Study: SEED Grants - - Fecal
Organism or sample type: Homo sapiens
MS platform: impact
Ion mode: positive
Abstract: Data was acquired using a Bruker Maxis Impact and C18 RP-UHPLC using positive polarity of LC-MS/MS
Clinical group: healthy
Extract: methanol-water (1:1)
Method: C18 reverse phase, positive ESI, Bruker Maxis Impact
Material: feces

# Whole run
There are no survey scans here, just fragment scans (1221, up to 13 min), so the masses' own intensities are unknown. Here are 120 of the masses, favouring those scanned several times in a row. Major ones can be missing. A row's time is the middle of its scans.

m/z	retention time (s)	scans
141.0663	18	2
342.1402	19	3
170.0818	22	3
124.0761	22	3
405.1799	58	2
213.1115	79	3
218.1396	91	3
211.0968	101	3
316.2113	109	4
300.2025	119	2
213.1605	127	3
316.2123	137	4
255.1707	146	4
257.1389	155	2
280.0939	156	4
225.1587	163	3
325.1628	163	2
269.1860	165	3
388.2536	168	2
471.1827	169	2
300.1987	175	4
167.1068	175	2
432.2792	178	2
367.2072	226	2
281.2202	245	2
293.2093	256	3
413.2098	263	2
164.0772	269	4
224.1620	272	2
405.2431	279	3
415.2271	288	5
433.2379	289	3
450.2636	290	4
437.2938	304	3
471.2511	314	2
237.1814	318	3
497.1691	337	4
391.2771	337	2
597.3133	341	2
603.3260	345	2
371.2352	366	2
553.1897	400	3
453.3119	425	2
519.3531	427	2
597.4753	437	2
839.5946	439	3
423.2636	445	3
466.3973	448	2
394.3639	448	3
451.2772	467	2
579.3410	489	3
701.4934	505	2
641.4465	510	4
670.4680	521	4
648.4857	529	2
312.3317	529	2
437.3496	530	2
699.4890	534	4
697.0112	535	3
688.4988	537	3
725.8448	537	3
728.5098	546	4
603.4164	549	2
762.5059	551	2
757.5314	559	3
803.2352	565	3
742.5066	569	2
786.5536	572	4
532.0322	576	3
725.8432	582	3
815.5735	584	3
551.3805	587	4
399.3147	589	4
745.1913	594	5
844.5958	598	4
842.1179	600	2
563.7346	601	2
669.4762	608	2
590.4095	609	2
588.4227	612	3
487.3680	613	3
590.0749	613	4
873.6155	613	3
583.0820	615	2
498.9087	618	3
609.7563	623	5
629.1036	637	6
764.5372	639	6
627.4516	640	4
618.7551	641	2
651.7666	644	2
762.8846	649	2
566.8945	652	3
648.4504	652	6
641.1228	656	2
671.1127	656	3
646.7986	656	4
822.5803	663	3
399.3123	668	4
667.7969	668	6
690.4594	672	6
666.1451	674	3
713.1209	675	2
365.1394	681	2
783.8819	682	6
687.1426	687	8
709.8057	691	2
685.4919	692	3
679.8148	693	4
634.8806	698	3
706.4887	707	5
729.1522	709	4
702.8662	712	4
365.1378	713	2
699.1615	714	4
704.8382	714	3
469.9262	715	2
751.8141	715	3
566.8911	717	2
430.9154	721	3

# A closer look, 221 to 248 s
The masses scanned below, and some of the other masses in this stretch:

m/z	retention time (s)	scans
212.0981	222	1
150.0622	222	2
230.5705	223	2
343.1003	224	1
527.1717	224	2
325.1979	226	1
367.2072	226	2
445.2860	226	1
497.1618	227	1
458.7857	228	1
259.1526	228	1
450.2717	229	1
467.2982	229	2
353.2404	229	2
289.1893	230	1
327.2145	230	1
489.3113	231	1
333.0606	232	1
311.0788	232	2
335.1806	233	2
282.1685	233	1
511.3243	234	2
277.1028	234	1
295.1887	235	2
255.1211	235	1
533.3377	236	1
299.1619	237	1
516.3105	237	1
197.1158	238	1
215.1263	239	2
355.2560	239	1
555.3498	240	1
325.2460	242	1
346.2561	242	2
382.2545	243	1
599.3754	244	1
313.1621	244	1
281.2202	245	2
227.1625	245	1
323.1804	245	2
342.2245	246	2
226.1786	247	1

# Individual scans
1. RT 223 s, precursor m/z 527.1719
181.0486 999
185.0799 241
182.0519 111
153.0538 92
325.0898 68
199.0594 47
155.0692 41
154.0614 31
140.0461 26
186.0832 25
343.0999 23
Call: [M+H]+ of C24H30O13; a weak lead is COc1cc(C(=O)OCC2OC(Oc3cc(OC)c(OC)c(OC)c3)C(O)C(O)C2O)cc(OC)c1O or something close to it. Likely class: Tannins.
Ranked candidates for C24H30O13 [M+H]+: COc1cc(C(=O)OCC2OC(Oc3cc(OC)c(OC)c(OC)c3)C(O)C(O)C2O)cc(OC)c1O: 0.12; COc1cc(OC)c(OC2OC(COC(=O)c3cc(OC)c(O)c(OC)c3)C(O)C(O)C2O)c(OC)c1 (in silico): 0.04; other: 0.84
Peaks: 153.0538 C8H9O3+; 155.0692 C8H11O3+; 181.0486 C9H9O4+; 185.0799 C9H13O4+; 199.0594 C9H11O5+; 325.0898 C15H17O8+

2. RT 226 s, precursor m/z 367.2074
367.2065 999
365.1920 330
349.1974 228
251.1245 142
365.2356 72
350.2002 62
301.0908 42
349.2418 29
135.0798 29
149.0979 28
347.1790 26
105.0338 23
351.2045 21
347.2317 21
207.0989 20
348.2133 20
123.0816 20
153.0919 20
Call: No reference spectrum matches. Formula candidates: C15H31N2O8+, score 0.41. Losses from the precursor: H2O to 349.1974.

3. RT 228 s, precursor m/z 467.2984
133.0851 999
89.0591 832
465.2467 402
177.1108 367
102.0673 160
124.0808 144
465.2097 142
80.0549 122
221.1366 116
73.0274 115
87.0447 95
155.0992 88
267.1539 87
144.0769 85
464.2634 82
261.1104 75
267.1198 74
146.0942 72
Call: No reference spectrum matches. No formula scored well. Low-mass fragments fit 89.0591 C4H9O2+, 87.0447 C4H7O2+, 73.0274 C3H5O2+. Often a marker: 89.0591 (polyethylene glycol unit); isomers are possible.

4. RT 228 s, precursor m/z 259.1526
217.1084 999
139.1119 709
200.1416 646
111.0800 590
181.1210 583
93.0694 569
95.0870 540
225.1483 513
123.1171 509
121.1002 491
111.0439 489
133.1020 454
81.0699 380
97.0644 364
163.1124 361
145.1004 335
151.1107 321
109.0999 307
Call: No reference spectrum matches. Formula candidates: C13H23O5+, score 0.48. Low-mass fragments fit 95.0870 C7H11+.

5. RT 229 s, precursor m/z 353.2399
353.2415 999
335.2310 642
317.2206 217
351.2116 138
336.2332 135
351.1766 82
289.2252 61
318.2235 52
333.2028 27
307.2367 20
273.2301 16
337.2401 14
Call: Ion C19H33N2O4+, likely [M+H]+ of C19H32N2O4; structure open. Likely class: Fatty Acyls.
Peaks: 317.2206 C19H29N2O2+ loss of 2 H2O; 335.2310 C19H31N2O3+ loss of H2O; 353.2415 C19H33N2O4+ (precursor)

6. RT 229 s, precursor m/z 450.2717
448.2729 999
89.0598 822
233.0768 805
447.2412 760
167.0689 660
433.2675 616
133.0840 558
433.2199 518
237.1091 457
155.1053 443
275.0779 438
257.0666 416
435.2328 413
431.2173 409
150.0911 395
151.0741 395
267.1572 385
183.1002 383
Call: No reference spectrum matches. No formula scored well. Low-mass fragments fit 89.0598 C4H9O2+. Often a marker: 89.0598 (polyethylene glycol unit); isomers are possible.

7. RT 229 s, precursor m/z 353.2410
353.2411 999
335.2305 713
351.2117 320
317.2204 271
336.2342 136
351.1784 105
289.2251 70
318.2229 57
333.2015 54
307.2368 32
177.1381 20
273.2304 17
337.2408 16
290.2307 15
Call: Ion C19H33N2O4+, likely [M+H]+ of C19H32N2O4; structure open.
Peaks: 307.2368 C18H31N2O2+ loss of CH2O2; 317.2204 C19H29N2O2+ loss of 2 H2O; 335.2305 C19H31N2O3+ loss of H2O; 353.2411 C19H33N2O4+ (precursor)

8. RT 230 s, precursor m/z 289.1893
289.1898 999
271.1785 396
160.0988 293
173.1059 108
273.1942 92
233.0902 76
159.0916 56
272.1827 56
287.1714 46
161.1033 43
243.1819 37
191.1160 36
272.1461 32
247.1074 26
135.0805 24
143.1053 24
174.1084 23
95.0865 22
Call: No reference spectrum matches. Formula candidates: C17H25N2O2+, score 0.66. If right, neutral C17H24N2O2, [M+H]+. Under C17H25N2O2+: fragments: 271.1785 C17H23N2O+, 191.1160 C11H15N2O+, 173.1059 C11H13N2+, 159.0916 C10H11N2+, 143.1053 C8H15O2+, 135.0805 C9H11O+, 95.0865 C7H11+. Losses from the precursor: H2O to 271.1785.

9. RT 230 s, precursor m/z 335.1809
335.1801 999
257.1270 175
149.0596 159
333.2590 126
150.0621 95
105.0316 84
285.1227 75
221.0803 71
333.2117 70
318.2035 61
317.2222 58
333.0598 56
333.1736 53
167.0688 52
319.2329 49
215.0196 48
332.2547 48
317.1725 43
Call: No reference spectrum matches. No formula scored well. Losses from the precursor: H2O to 317.1725.

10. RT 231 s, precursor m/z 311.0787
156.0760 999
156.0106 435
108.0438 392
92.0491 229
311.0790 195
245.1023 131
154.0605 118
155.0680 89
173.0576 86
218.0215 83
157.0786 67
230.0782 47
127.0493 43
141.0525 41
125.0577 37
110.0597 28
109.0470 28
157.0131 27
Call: Likely Sulfadimethoxine, COc1cc(NS(=O)(=O)c2ccc(N)cc2)nc(OC)n1 (C12H14N4O4S, [M+H]+).
Ranked candidates for C12H14N4O4S [M+H]+: Sulfadimethoxine, COc1cc(NS(=O)(=O)c2ccc(N)cc2)nc(OC)n1: 0.79; sulphamoprine, COc1cc(OC)nc(NS(=O)(=O)c2ccc(N)cc2)n1: 0.09; Sulfadoxine, COc1ncnc(NS(=O)(=O)c2ccc(N)cc2)c1OC: 0.05; other: 0.07
Peaks: 92.0491 C6H6N+ from *c1ccc(N)cc1; 108.0438 C6H6NO+; 127.0493 C5H7N2O2+; 154.0605 C6H8N3O2+ from *Nc1cc(OC)nc(OC)n1; 156.0106 C6H6NO2S+ from *S(=O)(=O)c1ccc(N)cc1; 156.0760 C6H10N3O2+ from *Nc1cc(OC)nc(OC)n1; 173.0576 C6H9N2O4+; 245.1023 C12H13N4O2+ loss of H2O2S; 311.0790 C12H15N4O4S+ (precursor)

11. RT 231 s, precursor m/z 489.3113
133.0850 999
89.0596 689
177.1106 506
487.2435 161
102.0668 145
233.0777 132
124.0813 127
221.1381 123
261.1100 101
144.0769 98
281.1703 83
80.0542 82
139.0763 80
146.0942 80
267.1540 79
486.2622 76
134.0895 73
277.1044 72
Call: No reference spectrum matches. No formula scored well. Low-mass fragments fit 89.0596 C4H9O2+. Often a marker: 89.0596 (polyethylene glycol unit); isomers are possible.

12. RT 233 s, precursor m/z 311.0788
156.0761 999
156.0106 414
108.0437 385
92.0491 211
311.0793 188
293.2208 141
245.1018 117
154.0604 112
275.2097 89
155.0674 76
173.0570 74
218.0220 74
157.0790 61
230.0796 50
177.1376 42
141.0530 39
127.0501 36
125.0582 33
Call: Likely Sulfadimethoxine, COc1cc(NS(=O)(=O)c2ccc(N)cc2)nc(OC)n1 (C12H14N4O4S, [M+H]+). Likely class: Benzene and substituted derivatives.
Ranked candidates for C12H14N4O4S [M+H]+: Sulfadimethoxine, COc1cc(NS(=O)(=O)c2ccc(N)cc2)nc(OC)n1: 0.78; sulphamoprine, COc1cc(OC)nc(NS(=O)(=O)c2ccc(N)cc2)n1: 0.09; Sulfadoxine, COc1ncnc(NS(=O)(=O)c2ccc(N)cc2)c1OC: 0.05; other: 0.08
Peaks: 92.0491 C6H6N+ from *c1ccc(N)cc1; 108.0437 C6H6NO+; 154.0604 C6H8N3O2+ from *Nc1cc(OC)nc(OC)n1; 156.0106 C6H6NO2S+ from *S(=O)(=O)c1ccc(N)cc1; 156.0761 C6H10N3O2+ from *Nc1cc(OC)nc(OC)n1; 173.0570 C6H9N2O4+; 245.1018 C12H13N4O2+ loss of H2O2S; 311.0793 C12H15N4O4S+ (precursor)

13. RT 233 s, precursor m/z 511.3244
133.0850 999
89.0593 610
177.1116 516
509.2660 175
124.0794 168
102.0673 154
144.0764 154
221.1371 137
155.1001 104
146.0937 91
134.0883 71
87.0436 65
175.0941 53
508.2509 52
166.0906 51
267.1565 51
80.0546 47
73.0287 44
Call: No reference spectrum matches. No formula scored well. Low-mass fragments fit 89.0593 C4H9O2+, 87.0436 C4H7O2+. Often a marker: 89.0593 (polyethylene glycol unit); isomers are possible.

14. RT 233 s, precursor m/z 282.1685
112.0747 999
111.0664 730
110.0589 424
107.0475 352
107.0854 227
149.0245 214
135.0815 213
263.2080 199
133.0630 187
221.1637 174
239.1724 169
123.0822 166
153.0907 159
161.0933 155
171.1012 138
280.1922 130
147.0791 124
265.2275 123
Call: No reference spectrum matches. Formula candidates: C15H24NO4+, score 0.30. Low-mass fragments fit 123.0822 C8H11O+.

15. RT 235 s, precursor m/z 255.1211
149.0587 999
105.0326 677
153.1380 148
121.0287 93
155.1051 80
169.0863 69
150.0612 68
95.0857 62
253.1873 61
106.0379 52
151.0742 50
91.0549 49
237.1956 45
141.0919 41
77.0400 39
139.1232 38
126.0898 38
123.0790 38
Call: [M+H]+ of C13H18O5; best candidate, uncertain: 2-[2-(2-hydroxyethoxy)ethoxy]ethyl benzoate, O=C(OCCOCCOCCO)c1ccccc1. A better scan would help confirm this.
Ranked candidates for C13H18O5 [M+H]+: 2-[2-(2-hydroxyethoxy)ethoxy]ethyl benzoate, O=C(OCCOCCOCCO)c1ccccc1: 0.58; other: 0.42
Peaks: 91.0549 C7H7+; 95.0857 C7H11+; 105.0326 C7H5O+; 121.0287 C7H5O2+; 141.0919 C8H13O2+; 149.0587 C9H9O2+; 151.0742 C9H11O2+; 155.1051 C9H15O2+; 169.0863 C9H13O3+ loss of C4H6O2

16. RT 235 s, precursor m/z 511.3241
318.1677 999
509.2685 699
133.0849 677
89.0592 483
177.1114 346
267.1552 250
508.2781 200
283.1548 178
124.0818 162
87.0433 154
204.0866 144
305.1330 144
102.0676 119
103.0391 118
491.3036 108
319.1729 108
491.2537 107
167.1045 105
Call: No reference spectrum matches. No formula scored well. Low-mass fragments fit 89.0592 C4H9O2+, 87.0433 C4H7O2+. Often a marker: 89.0592 (polyethylene glycol unit); isomers are possible.

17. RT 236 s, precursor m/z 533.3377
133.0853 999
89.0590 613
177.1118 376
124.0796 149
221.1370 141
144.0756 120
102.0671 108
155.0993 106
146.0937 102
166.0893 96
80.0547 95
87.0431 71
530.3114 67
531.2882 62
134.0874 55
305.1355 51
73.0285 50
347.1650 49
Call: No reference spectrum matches. No formula scored well. Low-mass fragments fit 89.0590 C4H9O2+, 87.0431 C4H7O2+, 73.0285 C3H5O2+. Often a marker: 89.0590 (polyethylene glycol unit); isomers are possible.

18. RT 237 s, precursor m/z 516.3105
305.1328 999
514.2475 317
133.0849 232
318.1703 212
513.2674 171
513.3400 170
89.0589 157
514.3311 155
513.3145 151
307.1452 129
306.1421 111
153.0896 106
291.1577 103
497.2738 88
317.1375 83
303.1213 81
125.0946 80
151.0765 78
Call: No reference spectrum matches. No formula scored well. Low-mass fragments fit 89.0589 C4H9O2+. Often a marker: 89.0589 (polyethylene glycol unit); isomers are possible.

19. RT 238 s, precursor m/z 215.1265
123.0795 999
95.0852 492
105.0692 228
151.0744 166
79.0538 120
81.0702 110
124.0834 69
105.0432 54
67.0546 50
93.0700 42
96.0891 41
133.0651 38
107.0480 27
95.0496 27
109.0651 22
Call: Ion C11H19O4+, likely [M+H]+ of C11H18O4; structure open.
Peaks: 67.0546 C5H7+; 79.0538 C6H7+; 81.0702 C6H9+; 93.0700 C7H9+; 95.0852 C7H11+; 105.0692 C8H9+; 123.0795 C8H11O+ loss of C3H8O3; 151.0744 C9H11O2+

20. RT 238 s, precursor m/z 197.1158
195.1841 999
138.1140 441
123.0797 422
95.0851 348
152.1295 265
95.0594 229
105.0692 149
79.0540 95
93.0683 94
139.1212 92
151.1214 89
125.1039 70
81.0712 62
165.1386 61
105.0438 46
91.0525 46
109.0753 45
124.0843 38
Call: Best ion formula, uncertain: C11H17O3+. Another ion of the same compound would help confirm this. Some main peaks are unassigned, so the spectrum may be mixed.

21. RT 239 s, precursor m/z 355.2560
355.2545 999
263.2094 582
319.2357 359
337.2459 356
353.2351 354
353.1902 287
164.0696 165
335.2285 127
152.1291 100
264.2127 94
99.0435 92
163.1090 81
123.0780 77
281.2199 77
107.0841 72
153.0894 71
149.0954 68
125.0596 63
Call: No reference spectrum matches. Formula candidates: C19H35N2O4+, score 0.38. Losses from the precursor: H2O to 337.2459, 2 H2O to 319.2357.

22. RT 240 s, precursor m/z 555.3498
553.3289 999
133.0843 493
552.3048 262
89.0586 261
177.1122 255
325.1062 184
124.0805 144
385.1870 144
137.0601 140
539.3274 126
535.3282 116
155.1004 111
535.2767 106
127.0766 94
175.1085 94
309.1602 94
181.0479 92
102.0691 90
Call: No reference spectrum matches. No formula scored well. Low-mass fragments fit 89.0586 C4H9O2+. Often a marker: 89.0586 (polyethylene glycol unit); isomers are possible.

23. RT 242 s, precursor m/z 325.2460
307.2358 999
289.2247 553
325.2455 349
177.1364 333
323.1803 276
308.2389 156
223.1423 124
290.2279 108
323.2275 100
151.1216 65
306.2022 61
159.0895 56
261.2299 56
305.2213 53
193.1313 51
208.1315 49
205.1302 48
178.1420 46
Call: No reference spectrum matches. Formula candidates: C18H33N2O3+, score 0.50. Losses from the precursor: H2O to 307.2358, 2 H2O to 289.2247.

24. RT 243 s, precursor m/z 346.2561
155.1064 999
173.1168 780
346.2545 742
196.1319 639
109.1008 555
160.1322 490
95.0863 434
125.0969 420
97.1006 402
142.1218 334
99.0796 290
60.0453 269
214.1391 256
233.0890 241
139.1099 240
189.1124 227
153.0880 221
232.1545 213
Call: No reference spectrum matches. No formula scored well. Low-mass fragments fit 97.1006 C7H13+, 95.0863 C7H11+, 60.0453 C2H6NO+.

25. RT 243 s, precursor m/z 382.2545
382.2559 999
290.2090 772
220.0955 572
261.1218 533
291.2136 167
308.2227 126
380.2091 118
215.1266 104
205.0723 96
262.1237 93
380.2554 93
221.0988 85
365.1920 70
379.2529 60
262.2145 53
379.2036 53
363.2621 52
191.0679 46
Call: Best ion formula, uncertain: C21H36NO5+. A better scan would help confirm this.

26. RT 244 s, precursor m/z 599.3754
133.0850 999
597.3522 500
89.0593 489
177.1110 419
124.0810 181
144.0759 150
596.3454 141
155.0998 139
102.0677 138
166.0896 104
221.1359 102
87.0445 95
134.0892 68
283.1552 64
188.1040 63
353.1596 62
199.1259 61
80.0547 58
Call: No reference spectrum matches. No formula scored well. Low-mass fragments fit 89.0593 C4H9O2+, 87.0445 C4H7O2+. Often a marker: 89.0593 (polyethylene glycol unit); isomers are possible.

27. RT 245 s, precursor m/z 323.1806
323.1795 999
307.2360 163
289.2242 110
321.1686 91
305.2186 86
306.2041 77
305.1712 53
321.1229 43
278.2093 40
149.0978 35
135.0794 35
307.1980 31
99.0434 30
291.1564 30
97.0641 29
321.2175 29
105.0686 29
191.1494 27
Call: Best ion formula, uncertain: C16H28NaO5+. A better scan would help confirm this.

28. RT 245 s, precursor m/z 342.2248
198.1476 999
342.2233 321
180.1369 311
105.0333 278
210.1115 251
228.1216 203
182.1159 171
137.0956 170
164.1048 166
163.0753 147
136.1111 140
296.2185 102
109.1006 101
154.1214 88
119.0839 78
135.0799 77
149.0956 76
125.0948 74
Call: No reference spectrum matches. Formula candidates: C18H32NO5+, score 0.26. Losses from the precursor: CH2O2 to 296.2185.

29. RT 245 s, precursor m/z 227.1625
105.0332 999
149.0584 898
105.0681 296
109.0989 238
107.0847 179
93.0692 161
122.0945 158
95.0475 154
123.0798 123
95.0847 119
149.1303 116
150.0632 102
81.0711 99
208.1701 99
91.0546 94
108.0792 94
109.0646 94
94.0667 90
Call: Ion formula C13H23O3+; adduct and structure open. Another ion of the same compound would help confirm this. Some main peaks are unassigned, so the spectrum may be mixed.

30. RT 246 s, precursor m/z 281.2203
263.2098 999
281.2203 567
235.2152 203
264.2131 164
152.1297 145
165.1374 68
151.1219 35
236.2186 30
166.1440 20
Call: Best ion formula, uncertain: C16H29N2O2+.
Peaks: 165.1374 C10H17N2+; 235.2152 C15H27N2+ loss of CH2O2; 263.2098 C16H27N2O+ loss of H2O; 281.2203 C16H29N2O2+ (precursor)

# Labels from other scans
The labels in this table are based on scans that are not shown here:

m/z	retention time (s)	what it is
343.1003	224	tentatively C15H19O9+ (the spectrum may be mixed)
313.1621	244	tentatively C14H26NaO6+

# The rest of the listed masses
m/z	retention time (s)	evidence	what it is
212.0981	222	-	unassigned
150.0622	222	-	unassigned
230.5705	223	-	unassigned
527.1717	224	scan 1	tentatively COc1cc(C(=O)OCC2OC(Oc3cc(OC)c(OC)c(OC)c3)C(O)C(O)C2O)cc(OC)c1O or an isomer, C24H30O13 [M+H]+
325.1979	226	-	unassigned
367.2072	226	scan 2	unassigned
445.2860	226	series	likely a PEG-type polymer or detergent, one of a series with steps of C2H4O
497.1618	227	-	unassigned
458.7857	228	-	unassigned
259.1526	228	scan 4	unassigned
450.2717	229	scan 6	unassigned
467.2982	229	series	likely a PEG-type polymer or detergent, one of a series with steps of C2H4O
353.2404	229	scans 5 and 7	probably C19H32N2O4 [M+H]+
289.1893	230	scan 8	unassigned
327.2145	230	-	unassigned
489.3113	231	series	likely a PEG-type polymer or detergent, one of a series with steps of C2H4O
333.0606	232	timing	probably [M+Na]+ of the molecule that gives 311.0788 (likely Sulfadimethoxine), often an added standard
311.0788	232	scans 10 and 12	likely Sulfadimethoxine, C12H14N4O4S [M+H]+, often an added standard
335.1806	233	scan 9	unassigned
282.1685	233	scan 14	unassigned
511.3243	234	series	likely a PEG-type polymer or detergent, one of a series with steps of C2H4O
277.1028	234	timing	probably [M+Na]+ of the molecule that gives 255.1211 (tentatively 2-[2-(2-hydroxyethoxy)ethoxy]ethyl benzoate), usually a lab contaminant
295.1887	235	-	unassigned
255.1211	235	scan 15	tentatively 2-[2-(2-hydroxyethoxy)ethoxy]ethyl benzoate, C13H18O5 [M+H]+, usually a lab contaminant
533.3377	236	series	likely a PEG-type polymer or detergent, one of a series with steps of C2H4O
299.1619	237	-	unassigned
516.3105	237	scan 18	unassigned
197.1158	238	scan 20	tentatively C11H17O3+ (the spectrum may be mixed)
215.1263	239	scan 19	probably C11H18O4 [M+H]+
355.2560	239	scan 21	unassigned
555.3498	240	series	likely a PEG-type polymer or detergent, one of a series with steps of C2H4O
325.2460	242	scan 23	unassigned
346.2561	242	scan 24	unassigned
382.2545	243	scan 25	tentatively C21H36NO5+
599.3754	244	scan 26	unassigned
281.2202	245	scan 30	tentatively C16H29N2O2+
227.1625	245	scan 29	probably C13H23O3+ (the spectrum may be mixed)
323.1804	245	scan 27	tentatively C16H28NaO5+
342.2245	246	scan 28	unassigned
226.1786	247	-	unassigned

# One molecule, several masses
- At 232 s, 2 masses probably come from one molecule, likely Sulfadimethoxine (C12H14N4O4S), often an added standard: 311.0788 [M+H]+ and 333.0606 [M+Na]+.
- At 235 s, 2 masses probably come from one molecule, tentatively 2-[2-(2-hydroxyethoxy)ethoxy]ethyl benzoate (C13H18O5), usually a lab contaminant: 255.1211 [M+H]+ and 277.1028 [M+Na]+.